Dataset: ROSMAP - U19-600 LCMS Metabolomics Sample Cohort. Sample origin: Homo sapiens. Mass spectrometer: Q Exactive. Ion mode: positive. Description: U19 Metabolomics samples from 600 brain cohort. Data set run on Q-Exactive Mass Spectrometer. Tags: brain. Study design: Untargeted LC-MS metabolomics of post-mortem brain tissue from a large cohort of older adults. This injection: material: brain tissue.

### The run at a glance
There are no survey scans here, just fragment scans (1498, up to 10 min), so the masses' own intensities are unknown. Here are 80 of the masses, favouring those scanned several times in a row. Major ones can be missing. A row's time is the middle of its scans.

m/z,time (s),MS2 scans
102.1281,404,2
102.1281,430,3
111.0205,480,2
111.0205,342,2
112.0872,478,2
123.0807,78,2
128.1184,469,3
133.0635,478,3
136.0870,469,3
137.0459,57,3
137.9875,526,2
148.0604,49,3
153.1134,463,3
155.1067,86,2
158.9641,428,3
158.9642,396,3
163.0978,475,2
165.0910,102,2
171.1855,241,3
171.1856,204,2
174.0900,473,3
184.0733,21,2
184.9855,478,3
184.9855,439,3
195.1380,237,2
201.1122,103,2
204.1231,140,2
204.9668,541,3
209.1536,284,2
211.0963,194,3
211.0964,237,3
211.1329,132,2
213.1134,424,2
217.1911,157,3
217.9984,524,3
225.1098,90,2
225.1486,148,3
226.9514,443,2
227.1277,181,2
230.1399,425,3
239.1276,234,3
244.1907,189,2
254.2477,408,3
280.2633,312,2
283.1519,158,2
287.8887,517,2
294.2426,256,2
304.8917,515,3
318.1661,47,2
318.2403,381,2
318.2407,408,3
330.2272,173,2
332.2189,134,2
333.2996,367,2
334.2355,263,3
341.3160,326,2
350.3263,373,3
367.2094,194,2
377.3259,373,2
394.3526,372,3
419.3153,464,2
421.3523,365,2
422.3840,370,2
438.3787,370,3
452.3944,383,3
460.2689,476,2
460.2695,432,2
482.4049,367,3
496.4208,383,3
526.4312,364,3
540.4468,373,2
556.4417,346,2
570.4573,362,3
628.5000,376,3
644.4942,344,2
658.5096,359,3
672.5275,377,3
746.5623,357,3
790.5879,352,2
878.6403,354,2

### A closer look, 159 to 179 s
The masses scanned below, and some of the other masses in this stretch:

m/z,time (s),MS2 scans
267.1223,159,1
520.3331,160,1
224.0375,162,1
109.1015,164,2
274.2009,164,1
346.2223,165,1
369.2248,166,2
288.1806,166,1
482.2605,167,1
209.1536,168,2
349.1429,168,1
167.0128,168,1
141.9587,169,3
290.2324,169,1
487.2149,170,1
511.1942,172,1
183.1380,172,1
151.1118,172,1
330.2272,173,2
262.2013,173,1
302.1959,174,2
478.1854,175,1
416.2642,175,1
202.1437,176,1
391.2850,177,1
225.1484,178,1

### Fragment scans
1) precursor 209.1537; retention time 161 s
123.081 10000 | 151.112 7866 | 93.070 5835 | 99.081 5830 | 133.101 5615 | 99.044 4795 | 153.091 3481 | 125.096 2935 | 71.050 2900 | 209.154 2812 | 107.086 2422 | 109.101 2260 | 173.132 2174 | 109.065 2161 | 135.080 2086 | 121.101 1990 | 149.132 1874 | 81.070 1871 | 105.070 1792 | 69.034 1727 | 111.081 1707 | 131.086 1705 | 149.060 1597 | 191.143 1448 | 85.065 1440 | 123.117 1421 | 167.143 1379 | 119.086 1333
The ion is C13H21O2+. A better scan would help confirm this.
Annotated peaks: m/z 69.034 C4H5O+; m/z 71.050 C4H7O+; m/z 81.070 C6H9+; m/z 85.065 C5H9O+; m/z 93.070 C7H9+; m/z 99.044 C5H7O2+; m/z 99.081 C6H11O+; m/z 105.070 C8H9+; m/z 107.086 C8H11+; m/z 109.065 C7H9O+; m/z 109.101 C8H13+; m/z 111.081 C7H11O+ (C6H10O lost); m/z 119.086 C9H11+ (C4H10O2 lost); m/z 121.101 C9H13+ (C4H8O2 lost); m/z 123.081 C8H11O+ (C5H10O lost); m/z 123.117 C9H15+ (C4H6O2 lost); m/z 125.096 C8H13O+ (C5H8O lost); m/z 131.086 C10H11+; m/z 133.101 C10H13+ (C3H8O2 lost); m/z 135.080 C9H11O+ (C4H10O lost); m/z 149.132 C11H17+ (C2H4O2 lost); m/z 151.112 C10H15O+ (C3H6O lost); m/z 153.091 C9H13O2+ (C4H8 lost); m/z 167.143 C11H19O+ (C2H2O lost); m/z 173.132 C13H17+ (2 H2O lost); m/z 191.143 C13H19O+ (H2O lost); m/z 209.154 C13H21O2+ (precursor)

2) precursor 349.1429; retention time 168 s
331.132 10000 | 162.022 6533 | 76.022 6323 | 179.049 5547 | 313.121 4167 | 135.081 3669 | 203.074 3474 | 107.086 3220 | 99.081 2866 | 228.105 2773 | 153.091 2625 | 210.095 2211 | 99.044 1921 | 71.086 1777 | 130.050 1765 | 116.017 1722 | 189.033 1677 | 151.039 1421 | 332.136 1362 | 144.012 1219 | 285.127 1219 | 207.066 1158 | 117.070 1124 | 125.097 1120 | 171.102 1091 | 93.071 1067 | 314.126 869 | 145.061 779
C14H25N2O6S+; most likely C14H24N2O6S as [M+H]+. No structure assigned.
Annotated peaks: m/z 71.086 C5H11+; m/z 76.022 C2H6NS+; m/z 93.071 C7H9+; m/z 99.044 C5H7O2+; m/z 99.081 C6H11O+; m/z 107.086 C8H11+; m/z 116.017 C4H6NOS+; m/z 117.070 C9H9+; m/z 125.097 C8H13O+; m/z 130.050 C5H8NO3+; m/z 135.081 C9H11O+; m/z 144.012 C5H6NO2S+; m/z 145.061 C5H9N2O3+; m/z 151.039 C8H7O3+; m/z 153.091 C9H13O2+; m/z 162.022 C5H8NO3S+; m/z 171.102 C9H15O3+; m/z 179.049 C5H11N2O3S+; m/z 189.033 C6H9N2O3S+; m/z 203.074 C9H15O3S+; m/z 207.066 C11H11O4+; m/z 210.095 C11H16NOS+; m/z 228.105 C11H18NO2S+; m/z 285.127 C13H21N2O3S+ (CH2O2 + H2O lost); m/z 331.132 C14H23N2O5S+ (H2O lost)
Structure candidates for C14H24N2O6S [M+H]+, most likely first: CCCCCC(=O)C(CC(=O)O)SCC(N)C(=O)NCC(=O)O (in silico) 10%; none of these 90%

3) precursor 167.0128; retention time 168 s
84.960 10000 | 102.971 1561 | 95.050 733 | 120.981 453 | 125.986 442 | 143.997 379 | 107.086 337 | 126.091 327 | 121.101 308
Likely inorganic or metal-containing ion.

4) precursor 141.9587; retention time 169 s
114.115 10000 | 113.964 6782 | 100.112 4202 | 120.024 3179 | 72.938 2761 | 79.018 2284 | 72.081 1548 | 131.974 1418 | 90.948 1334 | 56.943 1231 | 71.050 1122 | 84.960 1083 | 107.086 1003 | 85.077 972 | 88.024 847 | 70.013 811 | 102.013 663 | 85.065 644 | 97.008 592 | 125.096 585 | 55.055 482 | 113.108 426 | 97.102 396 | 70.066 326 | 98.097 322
Probably not a sample metabolite as such: iron adduct ion, FeC3H4NO2+.

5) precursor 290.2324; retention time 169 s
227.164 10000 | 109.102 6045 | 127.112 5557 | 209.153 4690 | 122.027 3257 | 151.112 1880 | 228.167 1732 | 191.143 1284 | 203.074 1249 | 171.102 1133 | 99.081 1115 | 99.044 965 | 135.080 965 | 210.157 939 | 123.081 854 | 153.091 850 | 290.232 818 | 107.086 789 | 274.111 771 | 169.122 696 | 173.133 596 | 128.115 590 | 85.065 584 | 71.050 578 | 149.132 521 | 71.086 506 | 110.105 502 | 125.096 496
C15H32NO4+; most likely C15H28O4 as [M+NH4]+. No structure assigned.
Annotated peaks: m/z 71.050 C4H7O+; m/z 71.086 C5H11+; m/z 85.065 C5H9O+; m/z 99.044 C5H7O2+; m/z 99.081 C6H11O+; m/z 107.086 C8H11+; m/z 109.102 C8H13+; m/z 123.081 C8H11O+; m/z 125.096 C8H13O+; m/z 127.112 C8H15O+; m/z 135.080 C9H11O+; m/z 149.132 C11H17+; m/z 151.112 C10H15O+; m/z 153.091 C9H13O2+; m/z 173.133 C13H17+; m/z 191.143 C13H19O+; m/z 209.153 C13H21O2+; m/z 227.164 C13H23O3+; m/z 290.232 C15H32NO4+ (precursor)

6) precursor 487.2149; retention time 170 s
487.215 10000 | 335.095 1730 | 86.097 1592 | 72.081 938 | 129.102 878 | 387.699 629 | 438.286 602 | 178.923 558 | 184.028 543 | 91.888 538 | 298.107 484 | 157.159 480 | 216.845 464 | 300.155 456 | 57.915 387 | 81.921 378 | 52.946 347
By mass alone: 157.159 C10H21O+, 129.102 C6H13N2O+, 86.097 C5H12N+, 72.081 C4H10N+. Often a marker: 86.097 (leucine or isoleucine immonium); isomers are possible.

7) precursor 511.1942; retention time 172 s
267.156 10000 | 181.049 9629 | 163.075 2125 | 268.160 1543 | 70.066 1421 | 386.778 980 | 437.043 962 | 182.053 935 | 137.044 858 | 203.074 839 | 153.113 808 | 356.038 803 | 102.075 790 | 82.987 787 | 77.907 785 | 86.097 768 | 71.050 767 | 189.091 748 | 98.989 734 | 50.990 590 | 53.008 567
By mass alone: 153.113 C7H13N4+, 86.097 C5H12N+, 71.050 C4H7O+.

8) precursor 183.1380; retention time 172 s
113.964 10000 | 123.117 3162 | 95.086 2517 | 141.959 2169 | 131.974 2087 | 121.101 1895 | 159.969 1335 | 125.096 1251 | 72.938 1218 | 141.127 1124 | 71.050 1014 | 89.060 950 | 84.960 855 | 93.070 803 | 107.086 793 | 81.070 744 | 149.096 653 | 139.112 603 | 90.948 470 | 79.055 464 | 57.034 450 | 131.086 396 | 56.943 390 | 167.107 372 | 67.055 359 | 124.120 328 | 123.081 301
C11H19O2+; most likely C11H18O2 as [M+H]+. No structure assigned. Much of the strong signal is not assigned to this ion.

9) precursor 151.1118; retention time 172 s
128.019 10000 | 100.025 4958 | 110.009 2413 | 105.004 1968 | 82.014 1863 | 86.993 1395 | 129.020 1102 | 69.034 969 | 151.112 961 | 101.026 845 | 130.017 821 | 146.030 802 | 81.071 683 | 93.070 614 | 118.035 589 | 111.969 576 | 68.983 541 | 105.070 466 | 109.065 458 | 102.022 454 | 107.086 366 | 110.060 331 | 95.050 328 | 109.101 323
The ion is C10H15O+. Much of the strong signal is not assigned to this ion.

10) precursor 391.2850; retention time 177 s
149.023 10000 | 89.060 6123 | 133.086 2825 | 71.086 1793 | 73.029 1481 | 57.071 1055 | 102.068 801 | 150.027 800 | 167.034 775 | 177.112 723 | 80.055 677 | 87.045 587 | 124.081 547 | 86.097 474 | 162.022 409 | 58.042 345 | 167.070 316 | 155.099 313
Ion formula probably C24H39O4+.
Annotated peaks: m/z 57.071 C4H9+; m/z 71.086 C5H11+; m/z 73.029 C3H5O2+; m/z 87.045 C4H7O2+; m/z 149.023 C8H5O3+; m/z 167.034 C8H7O4+

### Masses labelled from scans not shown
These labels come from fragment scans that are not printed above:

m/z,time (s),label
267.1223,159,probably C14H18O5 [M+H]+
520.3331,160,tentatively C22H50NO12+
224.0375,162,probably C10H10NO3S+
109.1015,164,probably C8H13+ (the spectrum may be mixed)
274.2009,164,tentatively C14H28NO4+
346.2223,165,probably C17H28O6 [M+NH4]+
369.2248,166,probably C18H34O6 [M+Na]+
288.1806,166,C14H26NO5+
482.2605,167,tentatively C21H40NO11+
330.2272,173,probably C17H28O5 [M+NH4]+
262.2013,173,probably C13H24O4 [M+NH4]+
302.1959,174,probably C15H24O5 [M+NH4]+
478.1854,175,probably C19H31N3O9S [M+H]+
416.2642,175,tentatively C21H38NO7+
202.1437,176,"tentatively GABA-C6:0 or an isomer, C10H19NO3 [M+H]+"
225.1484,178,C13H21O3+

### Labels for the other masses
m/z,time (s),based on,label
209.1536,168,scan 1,probably C13H21O2+
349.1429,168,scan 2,probably C14H24N2O6S [M+H]+
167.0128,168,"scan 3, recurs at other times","probably an inorganic or metal-containing ion (perhaps background, or a peak's tail)"
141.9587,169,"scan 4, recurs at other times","probably an iron adduct ion (perhaps background, or a peak's tail)"
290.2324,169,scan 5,probably C15H28O4 [M+NH4]+
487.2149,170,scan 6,no label
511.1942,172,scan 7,no label
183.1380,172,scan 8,probably C11H18O2 [M+H]+ (the spectrum may be mixed)
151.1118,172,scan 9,probably C10H15O+ (the spectrum may be mixed)
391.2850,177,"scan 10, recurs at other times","tentatively C24H39O4+ (perhaps background, or a peak's tail)"